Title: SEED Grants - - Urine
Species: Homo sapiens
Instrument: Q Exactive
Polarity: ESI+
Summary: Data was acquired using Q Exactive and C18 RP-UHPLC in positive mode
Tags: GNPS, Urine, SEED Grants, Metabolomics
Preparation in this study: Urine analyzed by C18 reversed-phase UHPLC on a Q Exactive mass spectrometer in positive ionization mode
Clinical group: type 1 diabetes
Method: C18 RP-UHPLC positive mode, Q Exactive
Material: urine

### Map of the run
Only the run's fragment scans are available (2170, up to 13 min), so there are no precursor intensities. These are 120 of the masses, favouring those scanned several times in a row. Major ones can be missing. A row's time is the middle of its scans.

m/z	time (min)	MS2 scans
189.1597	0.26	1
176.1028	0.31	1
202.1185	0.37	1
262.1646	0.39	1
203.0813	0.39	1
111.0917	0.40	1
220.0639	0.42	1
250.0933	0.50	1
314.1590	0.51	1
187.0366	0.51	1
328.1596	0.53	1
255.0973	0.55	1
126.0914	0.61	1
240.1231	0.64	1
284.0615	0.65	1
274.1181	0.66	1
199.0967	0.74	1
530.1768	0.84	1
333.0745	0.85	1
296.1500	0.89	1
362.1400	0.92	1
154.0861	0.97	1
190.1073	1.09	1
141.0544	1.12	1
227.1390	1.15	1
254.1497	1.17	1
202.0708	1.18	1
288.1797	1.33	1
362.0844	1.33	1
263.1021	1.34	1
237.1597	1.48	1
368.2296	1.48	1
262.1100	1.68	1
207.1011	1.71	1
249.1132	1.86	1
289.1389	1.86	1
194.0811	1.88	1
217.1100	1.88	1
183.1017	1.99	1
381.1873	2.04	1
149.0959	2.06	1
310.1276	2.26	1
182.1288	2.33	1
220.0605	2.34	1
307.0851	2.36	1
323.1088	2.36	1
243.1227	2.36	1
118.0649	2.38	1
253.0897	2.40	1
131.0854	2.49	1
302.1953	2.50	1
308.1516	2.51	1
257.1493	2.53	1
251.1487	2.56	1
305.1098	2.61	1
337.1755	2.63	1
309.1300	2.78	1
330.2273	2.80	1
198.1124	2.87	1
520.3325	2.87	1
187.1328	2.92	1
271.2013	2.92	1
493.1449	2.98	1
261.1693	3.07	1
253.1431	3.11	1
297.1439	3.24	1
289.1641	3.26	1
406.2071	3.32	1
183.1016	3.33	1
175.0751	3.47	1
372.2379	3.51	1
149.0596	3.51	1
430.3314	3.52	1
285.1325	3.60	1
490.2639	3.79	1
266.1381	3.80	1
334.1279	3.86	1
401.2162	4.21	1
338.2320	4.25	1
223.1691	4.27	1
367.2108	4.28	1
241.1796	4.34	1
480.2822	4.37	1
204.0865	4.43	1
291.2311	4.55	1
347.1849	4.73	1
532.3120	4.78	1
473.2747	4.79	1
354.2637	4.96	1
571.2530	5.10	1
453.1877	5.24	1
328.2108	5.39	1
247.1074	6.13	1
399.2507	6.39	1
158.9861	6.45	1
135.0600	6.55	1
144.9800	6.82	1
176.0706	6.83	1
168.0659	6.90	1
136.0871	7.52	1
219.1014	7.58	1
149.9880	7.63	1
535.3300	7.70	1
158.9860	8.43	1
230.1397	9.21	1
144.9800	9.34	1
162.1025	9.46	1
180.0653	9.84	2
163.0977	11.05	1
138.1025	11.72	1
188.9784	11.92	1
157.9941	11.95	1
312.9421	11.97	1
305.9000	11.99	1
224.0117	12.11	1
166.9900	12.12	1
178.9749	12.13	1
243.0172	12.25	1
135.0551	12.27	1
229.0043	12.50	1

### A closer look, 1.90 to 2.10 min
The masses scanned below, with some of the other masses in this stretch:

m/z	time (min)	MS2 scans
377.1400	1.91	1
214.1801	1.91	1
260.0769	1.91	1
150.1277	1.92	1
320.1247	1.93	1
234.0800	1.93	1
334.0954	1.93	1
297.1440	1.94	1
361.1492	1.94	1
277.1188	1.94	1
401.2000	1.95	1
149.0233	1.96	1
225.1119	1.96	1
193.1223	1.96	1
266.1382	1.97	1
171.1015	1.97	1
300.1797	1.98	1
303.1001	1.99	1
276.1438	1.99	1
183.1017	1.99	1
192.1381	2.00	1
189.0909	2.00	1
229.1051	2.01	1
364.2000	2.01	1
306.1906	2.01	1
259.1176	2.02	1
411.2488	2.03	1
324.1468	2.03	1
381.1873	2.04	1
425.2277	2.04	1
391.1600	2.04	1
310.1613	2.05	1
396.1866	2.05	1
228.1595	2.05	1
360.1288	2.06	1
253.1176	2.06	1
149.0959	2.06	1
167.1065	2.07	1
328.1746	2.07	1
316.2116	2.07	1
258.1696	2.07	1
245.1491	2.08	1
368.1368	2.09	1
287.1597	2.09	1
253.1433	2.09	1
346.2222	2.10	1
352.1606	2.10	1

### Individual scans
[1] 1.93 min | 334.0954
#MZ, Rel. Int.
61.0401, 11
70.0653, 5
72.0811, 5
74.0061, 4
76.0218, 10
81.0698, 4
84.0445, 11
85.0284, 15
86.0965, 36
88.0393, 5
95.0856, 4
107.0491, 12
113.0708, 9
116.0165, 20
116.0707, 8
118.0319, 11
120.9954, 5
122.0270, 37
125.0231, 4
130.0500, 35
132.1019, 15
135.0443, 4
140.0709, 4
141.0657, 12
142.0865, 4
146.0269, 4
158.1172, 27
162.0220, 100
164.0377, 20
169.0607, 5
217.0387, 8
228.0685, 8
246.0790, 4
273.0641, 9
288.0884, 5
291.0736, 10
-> Likely formula C13H19NO7S ([M+H]+, ion C13H20NO7S+). Confidence 0.97. Likely class: Carboxylic acids and derivatives.
Peak assignments:
- 70.0653: C4H8N+
- 72.0811: C4H10N+
- 74.0061: C2H4NS+
- 76.0218: C2H6NS+
- 81.0698: C6H9+
- 84.0445: C4H6NO+
- 85.0284: C4H5O2+
- 86.0965: C5H12N+
- 88.0393: C3H6NO2+
- 95.0856: C7H11+
- 107.0491: C7H7O+
- 116.0165: C4H6NOS+
- 116.0707: C5H10NO2+
- 118.0319: C4H8NOS+
- 120.9954: C3H5O3S+
- 122.0270: C3H8NO2S+
- 130.0500: C5H8NO3+
- 132.1019: C6H14NO2+
- 135.0443: C8H7O2+
- 140.0709: C7H10NO2+
- 142.0865: C7H12NO2+
- 146.0269: C5H8NO2S+
- 158.1172: C8H16NO2+
- 162.0220: C5H8NO3S+
- 164.0377: C5H10NO3S+
- 217.0387: C5H13O7S+
- 228.0685: C10H14NO3S+
- 246.0790: C10H16NO4S+
- 288.0884: C12H18NO5S+

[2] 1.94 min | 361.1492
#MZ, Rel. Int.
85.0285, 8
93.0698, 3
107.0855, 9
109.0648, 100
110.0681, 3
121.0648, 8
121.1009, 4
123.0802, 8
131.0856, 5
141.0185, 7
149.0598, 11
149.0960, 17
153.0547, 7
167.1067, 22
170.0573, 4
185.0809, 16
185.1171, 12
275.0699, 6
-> Likely formula C16H24O9 ([M+H]+, ion C16H25O9+). Confidence 0.94.
Peak assignments:
- 85.0285: C4H5O2+
- 107.0855: C8H11+
- 109.0648: C7H9O+
- 121.0648: C8H9O+
- 121.1009: C9H13+
- 123.0802: C8H11O+
- 131.0856: C10H11+
- 141.0185: C6H5O4+
- 149.0598: C9H9O2+
- 149.0960: C10H13O+
- 153.0547: C8H9O3+
- 167.1067: C10H15O2+
- 185.0809: C9H13O4+
- 185.1171: C10H17O3+

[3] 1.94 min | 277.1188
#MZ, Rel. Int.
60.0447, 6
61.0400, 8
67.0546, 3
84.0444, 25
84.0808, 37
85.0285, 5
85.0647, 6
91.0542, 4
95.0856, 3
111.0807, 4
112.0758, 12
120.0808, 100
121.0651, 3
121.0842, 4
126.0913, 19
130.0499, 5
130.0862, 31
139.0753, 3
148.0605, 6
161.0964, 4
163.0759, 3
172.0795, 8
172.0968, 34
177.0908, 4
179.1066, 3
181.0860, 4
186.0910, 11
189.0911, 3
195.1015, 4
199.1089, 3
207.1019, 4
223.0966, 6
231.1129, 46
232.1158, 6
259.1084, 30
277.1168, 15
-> Likely formula C14H16N2O4 ([M+H]+, ion C14H17N2O4+). Confidence 0.96. Likely class: Carboxylic acids and derivatives.
Peak assignments:
- 60.0447: C2H6NO+
- 84.0444: C4H6NO+
- 84.0808: C5H10N+
- 85.0285: C4H5O2+
- 85.0647: C5H9O+
- 91.0542: C7H7+
- 112.0758: C6H10NO+
- 120.0808: C8H10N+
- 126.0913: C7H12NO+
- 130.0499: C5H8NO3+
- 130.0862: C6H12NO2+
- 148.0605: C5H10NO4+
- 161.0964: C11H13O+
- 172.0968: C8H14NO3+
- 186.0910: C12H12NO+
- 195.1015: C11H15O3+
- 223.0966: C12H15O4+
- 231.1129: C13H15N2O2+
- 259.1084: C14H15N2O3+
- 277.1168: C14H17N2O4+ (precursor)
Possible structures for C14H16N2O4 [M+H]+ (probability):
- 17% 3-(5-benzyl-3,6-dioxopiperazin-2-yl)propanoic acid, O=C(O)CCC1NC(=O)C(Cc2ccccc2)NC1=O
- 83% other

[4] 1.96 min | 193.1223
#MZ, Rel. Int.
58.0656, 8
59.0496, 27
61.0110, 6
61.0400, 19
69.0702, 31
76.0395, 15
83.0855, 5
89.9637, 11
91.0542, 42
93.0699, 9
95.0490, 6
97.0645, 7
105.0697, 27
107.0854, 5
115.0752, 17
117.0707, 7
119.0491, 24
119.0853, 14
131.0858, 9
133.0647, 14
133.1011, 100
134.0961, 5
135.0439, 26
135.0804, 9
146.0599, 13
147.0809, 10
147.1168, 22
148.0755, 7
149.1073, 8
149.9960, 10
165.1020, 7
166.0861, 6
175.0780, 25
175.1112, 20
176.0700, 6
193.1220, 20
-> Likely formula C12H16O2 ([M+H]+, ion C12H17O2+). Confidence 0.97.
Peak assignments:
- 59.0496: C3H7O+
- 69.0702: C5H9+
- 83.0855: C6H11+
- 91.0542: C7H7+
- 93.0699: C7H9+
- 95.0490: C6H7O+
- 97.0645: C6H9O+
- 105.0697: C8H9+
- 107.0854: C8H11+
- 115.0752: C6H11O2+
- 117.0707: C9H9+
- 119.0491: C8H7O+
- 119.0853: C9H11+
- 131.0858: C10H11+
- 133.0647: C9H9O+
- 133.1011: C10H13+
- 135.0439: C8H7O2+
- 135.0804: C9H11O+
- 147.0809: C10H11O+
- 147.1168: C11H15+
- 175.1112: C12H15O+
- 193.1220: C12H17O2+ (precursor)

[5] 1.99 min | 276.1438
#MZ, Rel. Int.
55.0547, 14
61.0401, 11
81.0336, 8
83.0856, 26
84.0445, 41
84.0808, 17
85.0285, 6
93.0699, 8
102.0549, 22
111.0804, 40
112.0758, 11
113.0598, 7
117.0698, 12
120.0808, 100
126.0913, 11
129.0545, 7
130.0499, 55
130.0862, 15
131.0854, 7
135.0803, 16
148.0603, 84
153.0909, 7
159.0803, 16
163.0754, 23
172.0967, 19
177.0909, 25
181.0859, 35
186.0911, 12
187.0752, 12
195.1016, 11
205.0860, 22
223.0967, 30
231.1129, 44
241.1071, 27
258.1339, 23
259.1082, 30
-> Likely formula C12H21NO6 ([M+H]+, ion C12H22NO6+). Confidence 0.98. Likely class: Carboxylic acids and derivatives.
Peak assignments:
- 55.0547: C4H7+
- 81.0336: C5H5O+
- 83.0856: C6H11+
- 84.0445: C4H6NO+
- 84.0808: C5H10N+
- 85.0285: C4H5O2+
- 93.0699: C7H9+
- 102.0549: C4H8NO2+
- 111.0804: C7H11O+
- 112.0758: C6H10NO+
- 113.0598: C6H9O2+
- 117.0698: C9H9+
- 120.0808: C8H10N+
- 126.0913: C7H12NO+
- 129.0545: C6H9O3+
- 130.0499: C5H8NO3+
- 130.0862: C6H12NO2+
- 131.0854: C10H11+
- 135.0803: C9H11O+
- 148.0603: C5H10NO4+
- 153.0909: C9H13O2+
- 159.0803: C11H11O+
- 163.0754: C10H11O2+
- 172.0967: C8H14NO3+
- 177.0909: C11H13O2+
- 181.0859: C10H13O3+
- 186.0911: C12H12NO+
- 187.0752: C12H11O2+
- 195.1016: C11H15O3+
- 205.0860: C12H13O3+
- 223.0967: C12H15O4+
- 241.1071: C12H17O5+
- 258.1339: C12H20NO5+

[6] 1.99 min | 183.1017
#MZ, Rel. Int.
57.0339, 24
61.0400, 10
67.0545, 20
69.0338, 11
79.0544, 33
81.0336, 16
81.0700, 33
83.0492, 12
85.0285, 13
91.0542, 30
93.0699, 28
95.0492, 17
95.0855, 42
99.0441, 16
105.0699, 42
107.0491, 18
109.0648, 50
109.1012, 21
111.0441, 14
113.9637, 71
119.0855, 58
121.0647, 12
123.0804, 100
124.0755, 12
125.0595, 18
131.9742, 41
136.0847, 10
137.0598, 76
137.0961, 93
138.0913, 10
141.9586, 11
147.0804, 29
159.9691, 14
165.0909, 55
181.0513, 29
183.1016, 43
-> Composition C10H15O3+; not identified further. Confidence 1.00.
Peak assignments:
- 57.0339: C3H5O+
- 67.0545: C5H7+
- 69.0338: C4H5O+
- 79.0544: C6H7+
- 81.0336: C5H5O+
- 81.0700: C6H9+
- 83.0492: C5H7O+
- 85.0285: C4H5O2+
- 91.0542: C7H7+
- 93.0699: C7H9+
- 95.0492: C6H7O+
- 95.0855: C7H11+
- 99.0441: C5H7O2+
- 105.0699: C8H9+
- 107.0491: C7H7O+
- 109.0648: C7H9O+
- 109.1012: C8H13+
- 111.0441: C6H7O2+
- 119.0855: C9H11+
- 121.0647: C8H9O+
- 123.0804: C8H11O+
- 125.0595: C7H9O2+
- 137.0598: C8H9O2+
- 137.0961: C9H13O+
- 147.0804: C10H11O+
- 165.0909: C10H13O2+
- 183.1016: C10H15O3+ (precursor)

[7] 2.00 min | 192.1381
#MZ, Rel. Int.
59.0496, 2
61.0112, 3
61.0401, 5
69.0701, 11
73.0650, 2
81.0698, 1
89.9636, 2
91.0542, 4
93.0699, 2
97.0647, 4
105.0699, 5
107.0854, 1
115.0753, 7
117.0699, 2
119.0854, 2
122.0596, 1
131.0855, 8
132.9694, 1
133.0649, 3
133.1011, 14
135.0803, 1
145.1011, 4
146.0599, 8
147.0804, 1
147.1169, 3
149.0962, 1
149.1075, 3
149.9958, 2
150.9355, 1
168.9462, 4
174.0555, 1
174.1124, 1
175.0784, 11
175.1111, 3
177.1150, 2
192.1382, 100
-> Likely formula C12H17NO ([M+H]+, ion C12H18NO+). Confidence 0.78.
Peak assignments:
- 59.0496: C3H7O+
- 69.0701: C5H9+
- 73.0650: C4H9O+
- 81.0698: C6H9+
- 91.0542: C7H7+
- 93.0699: C7H9+
- 97.0647: C6H9O+
- 105.0699: C8H9+
- 107.0854: C8H11+
- 117.0699: C9H9+
- 119.0854: C9H11+
- 122.0596: C7H8NO+
- 131.0855: C10H11+
- 133.0649: C9H9O+
- 133.1011: C10H13+
- 135.0803: C9H11O+
- 145.1011: C11H13+
- 147.0804: C10H11O+
- 147.1169: C11H15+
- 149.0962: C10H13O+
- 175.1111: C12H15O+
- 192.1382: C12H18NO+ (precursor)

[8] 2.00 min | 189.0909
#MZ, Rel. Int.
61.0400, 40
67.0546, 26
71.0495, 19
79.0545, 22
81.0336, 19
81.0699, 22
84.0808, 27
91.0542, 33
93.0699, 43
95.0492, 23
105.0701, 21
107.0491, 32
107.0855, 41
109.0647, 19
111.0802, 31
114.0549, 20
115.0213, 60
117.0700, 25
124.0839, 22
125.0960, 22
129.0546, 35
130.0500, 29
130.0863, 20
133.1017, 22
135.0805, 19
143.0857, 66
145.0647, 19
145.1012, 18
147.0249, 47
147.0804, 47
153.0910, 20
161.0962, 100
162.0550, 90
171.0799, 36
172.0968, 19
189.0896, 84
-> Precursor loses H2O to 171.0799, CO to 161.0962, C2H2O to 147.0804, CH2O2 to 143.0857. Small ions: 145.1012 C11H13+, 143.0857 C11H11+, 135.0805 C9H11O+, 133.1017 C10H13+, 117.0700 C9H9+, 107.0855 C8H11+, 105.0701 C8H9+, 95.0492 C6H7O+, 93.0699 C7H9+, 91.0542 C7H7+, 84.0808 C5H10N+, 81.0699 C6H9+, 81.0336 C5H5O+, 79.0545 C6H7+, 71.0495 C4H7O+, 67.0546 C5H7+.

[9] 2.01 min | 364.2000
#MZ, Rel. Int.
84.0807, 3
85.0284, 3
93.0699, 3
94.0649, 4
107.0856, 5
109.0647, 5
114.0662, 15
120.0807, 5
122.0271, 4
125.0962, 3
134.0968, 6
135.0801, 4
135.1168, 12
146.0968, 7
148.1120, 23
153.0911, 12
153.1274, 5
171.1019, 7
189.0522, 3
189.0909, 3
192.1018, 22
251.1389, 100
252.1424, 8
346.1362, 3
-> Small ions: 171.1019 C9H15O3+, 148.1120 C10H14N+, 146.0968 C10H12N+, 135.1168 C10H15+, 134.0968 C9H12N+, 114.0662 C4H8N3O+.

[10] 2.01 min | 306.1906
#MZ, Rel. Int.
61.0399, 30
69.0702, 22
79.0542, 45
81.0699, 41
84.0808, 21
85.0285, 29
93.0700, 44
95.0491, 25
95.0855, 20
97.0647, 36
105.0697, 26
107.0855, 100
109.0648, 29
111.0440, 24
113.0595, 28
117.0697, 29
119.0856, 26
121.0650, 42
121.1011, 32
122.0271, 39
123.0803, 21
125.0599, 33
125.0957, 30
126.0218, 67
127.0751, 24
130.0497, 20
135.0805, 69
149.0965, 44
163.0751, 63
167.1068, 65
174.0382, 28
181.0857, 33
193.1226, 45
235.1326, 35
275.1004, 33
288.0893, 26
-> Composition C14H28NO6+; not identified further. Confidence 0.96.
Peak assignments:
- 69.0702: C5H9+
- 79.0542: C6H7+
- 81.0699: C6H9+
- 85.0285: C4H5O2+
- 93.0700: C7H9+
- 95.0491: C6H7O+
- 95.0855: C7H11+
- 97.0647: C6H9O+
- 105.0697: C8H9+
- 107.0855: C8H11+
- 109.0648: C7H9O+
- 111.0440: C6H7O2+
- 113.0595: C6H9O2+
- 117.0697: C9H9+
- 119.0856: C9H11+
- 121.0650: C8H9O+
- 121.1011: C9H13+
- 123.0803: C8H11O+
- 125.0599: C7H9O2+
- 125.0957: C8H13O+
- 127.0751: C7H11O2+
- 135.0805: C9H11O+
- 149.0965: C10H13O+
- 163.0751: C10H11O2+
- 167.1068: C10H15O2+
- 193.1226: C12H17O2+
- 235.1326: C14H19O3+

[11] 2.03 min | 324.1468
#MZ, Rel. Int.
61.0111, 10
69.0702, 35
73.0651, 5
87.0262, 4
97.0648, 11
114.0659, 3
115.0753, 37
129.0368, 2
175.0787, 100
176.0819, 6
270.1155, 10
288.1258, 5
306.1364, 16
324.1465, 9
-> C13H26NO6S+ fits the precursor's mass; [M+H]+ of C13H25NO6S. Structure not assigned.
Peak assignments:
- 61.0111: C2H5S+
- 69.0702: C5H9+
- 73.0651: C4H9O+
- 87.0262: C4H7S+
- 97.0648: C6H9O+
- 115.0753: C6H11O2+
- 175.0787: C8H15O2S+
- 270.1155: C13H20NO3S+
- 288.1258: C13H22NO4S+
- 306.1364: C13H24NO5S+
- 324.1465: C13H26NO6S+ (precursor)

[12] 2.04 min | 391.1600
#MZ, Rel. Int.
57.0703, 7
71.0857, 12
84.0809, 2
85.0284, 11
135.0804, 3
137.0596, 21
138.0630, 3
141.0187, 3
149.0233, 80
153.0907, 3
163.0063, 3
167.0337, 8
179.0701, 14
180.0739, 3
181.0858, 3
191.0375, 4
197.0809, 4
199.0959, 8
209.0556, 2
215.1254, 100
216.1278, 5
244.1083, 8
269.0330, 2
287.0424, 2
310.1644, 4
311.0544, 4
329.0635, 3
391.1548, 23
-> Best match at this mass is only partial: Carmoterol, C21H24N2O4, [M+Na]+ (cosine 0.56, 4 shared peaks). Ranked ion formulas (unconfirmed): C18H23N4O6+ 0.10. Small ions: 85.0284 C4H5O2+, 71.0857 C5H11+, 57.0703 C4H9+.

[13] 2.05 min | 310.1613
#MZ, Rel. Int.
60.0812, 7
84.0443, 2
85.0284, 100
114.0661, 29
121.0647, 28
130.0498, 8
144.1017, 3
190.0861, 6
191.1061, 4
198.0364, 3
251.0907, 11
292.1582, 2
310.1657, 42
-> Small ions: 130.0498 C5H8NO3+, 114.0661 C4H8N3O+, 85.0284 C4H5O2+, 60.0812 C3H10N+.

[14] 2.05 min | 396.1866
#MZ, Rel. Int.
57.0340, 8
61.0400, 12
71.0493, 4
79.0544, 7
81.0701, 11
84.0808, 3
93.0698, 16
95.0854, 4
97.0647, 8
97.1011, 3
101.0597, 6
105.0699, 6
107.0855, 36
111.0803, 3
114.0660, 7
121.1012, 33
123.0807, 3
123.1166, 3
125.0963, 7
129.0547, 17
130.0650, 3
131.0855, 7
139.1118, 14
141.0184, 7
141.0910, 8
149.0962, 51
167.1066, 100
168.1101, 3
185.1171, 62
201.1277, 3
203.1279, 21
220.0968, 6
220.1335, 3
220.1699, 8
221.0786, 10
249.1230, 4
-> Likely formula C16H26O10 ([M+NH4]+, ion C16H30NO10+). Confidence 0.97.
Peak assignments:
- 57.0340: C3H5O+
- 79.0544: C6H7+
- 81.0701: C6H9+
- 93.0698: C7H9+
- 97.0647: C6H9O+
- 101.0597: C5H9O2+
- 105.0699: C8H9+
- 107.0855: C8H11+
- 121.1012: C9H13+
- 125.0963: C8H13O+
- 129.0547: C6H9O3+
- 131.0855: C10H11+
- 139.1118: C9H15O+
- 141.0184: C6H5O4+
- 141.0910: C8H13O2+
- 149.0962: C10H13O+
- 167.1066: C10H15O2+
- 185.1171: C10H17O3+
- 203.1279: C10H19O4+
- 220.1699: C14H22NO+

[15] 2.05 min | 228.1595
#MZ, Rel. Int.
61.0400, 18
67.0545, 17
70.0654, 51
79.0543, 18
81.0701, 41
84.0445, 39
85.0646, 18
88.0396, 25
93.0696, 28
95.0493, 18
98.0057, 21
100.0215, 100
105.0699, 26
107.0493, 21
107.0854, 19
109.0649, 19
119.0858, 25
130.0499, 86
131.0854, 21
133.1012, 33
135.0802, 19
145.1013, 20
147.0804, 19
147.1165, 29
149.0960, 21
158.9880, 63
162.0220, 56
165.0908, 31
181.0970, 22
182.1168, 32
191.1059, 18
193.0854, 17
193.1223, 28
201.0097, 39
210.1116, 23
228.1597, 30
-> Ion formula probably C12H22NO3+. Confidence 0.86.
Peak assignments:
- 67.0545: C5H7+
- 79.0543: C6H7+
- 81.0701: C6H9+
- 85.0646: C5H9O+
- 93.0696: C7H9+
- 95.0493: C6H7O+
- 105.0699: C8H9+
- 107.0493: C7H7O+
- 107.0854: C8H11+
- 109.0649: C7H9O+
- 119.0858: C9H11+
- 131.0854: C10H11+
- 133.1012: C10H13+
- 135.0802: C9H11O+
- 145.1013: C11H13+
- 147.0804: C10H11O+
- 147.1165: C11H15+
- 149.0960: C10H13O+
- 165.0908: C10H13O2+
- 182.1168: C10H16NO2+
- 193.1223: C12H17O2+
- 228.1597: C12H22NO3+ (precursor)

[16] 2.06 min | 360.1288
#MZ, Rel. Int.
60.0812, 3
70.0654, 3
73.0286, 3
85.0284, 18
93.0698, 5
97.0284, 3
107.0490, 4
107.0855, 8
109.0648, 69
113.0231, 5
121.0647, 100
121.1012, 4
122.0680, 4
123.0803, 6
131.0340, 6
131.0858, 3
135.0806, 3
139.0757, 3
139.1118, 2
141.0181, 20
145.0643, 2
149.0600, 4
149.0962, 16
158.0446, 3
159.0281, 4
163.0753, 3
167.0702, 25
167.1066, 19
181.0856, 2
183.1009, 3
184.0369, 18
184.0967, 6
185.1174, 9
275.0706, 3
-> Likely formula C15H18O9 ([M+NH4]+, ion C15H22NO9+). Confidence 1.00.
Peak assignments:
- 85.0284: C4H5O2+
- 93.0698: C7H9+
- 107.0855: C8H11+
- 109.0648: C7H9O+
- 113.0231: C5H5O3+
- 121.0647: C8H9O+
- 123.0803: C8H11O+
- 131.0340: C5H7O4+
- 141.0181: C6H5O4+
- 149.0962: C10H13O+
- 167.0702: C9H11O3+
- 167.1066: C10H15O2+
- 184.0369: C8H8O5+•
- 184.0967: C9H14NO3+
- 185.1174: C10H17O3+

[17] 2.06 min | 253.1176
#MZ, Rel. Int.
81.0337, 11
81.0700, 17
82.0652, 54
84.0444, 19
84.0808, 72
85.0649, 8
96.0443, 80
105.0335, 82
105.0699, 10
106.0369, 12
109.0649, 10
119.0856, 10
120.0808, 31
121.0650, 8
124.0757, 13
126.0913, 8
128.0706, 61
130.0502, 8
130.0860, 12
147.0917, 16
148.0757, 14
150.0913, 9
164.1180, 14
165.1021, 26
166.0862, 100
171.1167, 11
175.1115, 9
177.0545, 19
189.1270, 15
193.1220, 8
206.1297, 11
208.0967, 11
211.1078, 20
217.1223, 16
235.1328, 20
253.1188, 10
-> Likely formula C12H16N2O4 ([M+H]+, ion C12H17N2O4+). Confidence 0.84. Likely class: Carboxylic acids and derivatives.
Peak assignments:
- 81.0337: C5H5O+
- 81.0700: C6H9+
- 82.0652: C5H8N+
- 84.0444: C4H6NO+
- 84.0808: C5H10N+
- 85.0649: C5H9O+
- 96.0443: C5H6NO+
- 105.0335: C7H5O+
- 105.0699: C8H9+
- 109.0649: C7H9O+
- 119.0856: C9H11+
- 120.0808: C8H10N+
- 121.0650: C8H9O+
- 124.0757: C7H10NO+
- 126.0913: C7H12NO+
- 128.0706: C6H10NO2+
- 130.0502: C5H8NO3+
- 130.0860: C6H12NO2+
- 147.0917: C9H11N2+
- 148.0757: C9H10NO+
- 150.0913: C9H12NO+
- 165.1021: C9H13N2O+
- 166.0862: C9H12NO2+
- 177.0545: C10H9O3+
- 208.0967: C11H14NO3+
- 211.1078: C10H15N2O3+
- 253.1188: C12H17N2O4+ (precursor)

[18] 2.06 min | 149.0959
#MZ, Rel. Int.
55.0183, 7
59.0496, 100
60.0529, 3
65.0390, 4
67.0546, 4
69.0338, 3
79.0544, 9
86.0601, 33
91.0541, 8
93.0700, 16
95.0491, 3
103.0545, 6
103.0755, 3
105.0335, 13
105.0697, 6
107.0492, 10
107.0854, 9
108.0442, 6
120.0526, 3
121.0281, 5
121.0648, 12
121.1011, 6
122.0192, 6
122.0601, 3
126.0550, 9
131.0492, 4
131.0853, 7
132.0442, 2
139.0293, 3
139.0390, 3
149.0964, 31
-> Composition C10H13O+; not identified further. Confidence 1.00.
Peak assignments:
- 55.0183: C3H3O+
- 59.0496: C3H7O+
- 65.0390: C5H5+
- 79.0544: C6H7+
- 91.0541: C7H7+
- 93.0700: C7H9+
- 103.0545: C8H7+
- 105.0335: C7H5O+
- 105.0697: C8H9+
- 107.0492: C7H7O+
- 107.0854: C8H11+
- 121.0648: C8H9O+
- 121.1011: C9H13+
- 131.0853: C10H11+
- 149.0964: C10H13O+ (precursor)

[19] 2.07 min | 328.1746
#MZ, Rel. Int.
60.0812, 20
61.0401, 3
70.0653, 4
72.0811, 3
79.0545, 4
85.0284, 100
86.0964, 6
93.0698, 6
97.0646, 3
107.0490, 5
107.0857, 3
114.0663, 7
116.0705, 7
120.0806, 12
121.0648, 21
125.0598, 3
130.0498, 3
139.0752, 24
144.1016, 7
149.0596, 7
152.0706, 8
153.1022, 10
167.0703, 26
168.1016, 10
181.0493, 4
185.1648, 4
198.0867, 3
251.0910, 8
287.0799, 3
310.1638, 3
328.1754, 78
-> Likely formula C16H25NO6 ([M+H]+, ion C16H26NO6+). Confidence 0.96. Likely class: Fatty Acyls.
Peak assignments:
- 60.0812: C3H10N+
- 79.0545: C6H7+
- 85.0284: C4H5O2+
- 86.0964: C5H12N+
- 93.0698: C7H9+
- 107.0490: C7H7O+
- 116.0705: C5H10NO2+
- 120.0806: C8H10N+
- 121.0648: C8H9O+
- 139.0752: C8H11O2+
- 144.1016: C7H14NO2+
- 149.0596: C9H9O2+
- 152.0706: C8H10NO2+
- 167.0703: C9H11O3+
- 168.1016: C9H14NO2+
- 251.0910: C13H15O5+
- 328.1754: C16H26NO6+ (precursor)

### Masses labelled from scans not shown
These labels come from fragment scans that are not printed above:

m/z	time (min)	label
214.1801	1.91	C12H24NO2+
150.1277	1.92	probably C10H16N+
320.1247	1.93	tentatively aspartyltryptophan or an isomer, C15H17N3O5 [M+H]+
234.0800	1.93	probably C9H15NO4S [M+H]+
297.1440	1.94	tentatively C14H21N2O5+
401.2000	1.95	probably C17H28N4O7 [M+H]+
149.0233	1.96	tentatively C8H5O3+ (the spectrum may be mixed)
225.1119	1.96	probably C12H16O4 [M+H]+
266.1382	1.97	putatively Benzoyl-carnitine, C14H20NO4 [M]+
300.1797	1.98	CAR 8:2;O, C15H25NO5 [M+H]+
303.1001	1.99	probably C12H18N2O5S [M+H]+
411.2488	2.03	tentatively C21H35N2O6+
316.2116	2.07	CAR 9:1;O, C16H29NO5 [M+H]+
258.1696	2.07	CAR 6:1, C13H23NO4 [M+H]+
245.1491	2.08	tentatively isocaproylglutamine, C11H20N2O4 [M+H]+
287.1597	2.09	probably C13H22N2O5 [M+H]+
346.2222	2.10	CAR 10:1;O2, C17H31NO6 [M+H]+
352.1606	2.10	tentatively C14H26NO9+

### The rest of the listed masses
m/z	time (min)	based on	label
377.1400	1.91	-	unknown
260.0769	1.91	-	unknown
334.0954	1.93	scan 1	probably C13H19NO7S [M+H]+
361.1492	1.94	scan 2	probably C16H24O9 [M+H]+
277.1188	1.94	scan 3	probably C14H16N2O4 [M+H]+
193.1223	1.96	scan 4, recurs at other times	probably C12H16O2 [M+H]+ (perhaps background, or a peak's tail)
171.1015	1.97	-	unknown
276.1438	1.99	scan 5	probably C12H21NO6 [M+H]+
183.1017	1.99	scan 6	C10H15O3+
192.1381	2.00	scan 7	probably C12H17NO [M+H]+
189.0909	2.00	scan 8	unknown
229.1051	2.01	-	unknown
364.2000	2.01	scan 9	unknown
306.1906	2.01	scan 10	C14H28NO6+
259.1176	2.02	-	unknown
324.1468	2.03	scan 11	probably C13H25NO6S [M+H]+
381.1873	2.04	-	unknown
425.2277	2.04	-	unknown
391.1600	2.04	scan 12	unknown
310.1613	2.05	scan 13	unknown
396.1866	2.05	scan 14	probably C16H26O10 [M+NH4]+
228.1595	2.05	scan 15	tentatively C12H22NO3+
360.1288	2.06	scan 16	probably C15H18O9 [M+NH4]+
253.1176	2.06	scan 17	probably C12H16N2O4 [M+H]+
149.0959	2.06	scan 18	C10H13O+
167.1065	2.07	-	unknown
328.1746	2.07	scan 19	probably C16H25NO6 [M+H]+
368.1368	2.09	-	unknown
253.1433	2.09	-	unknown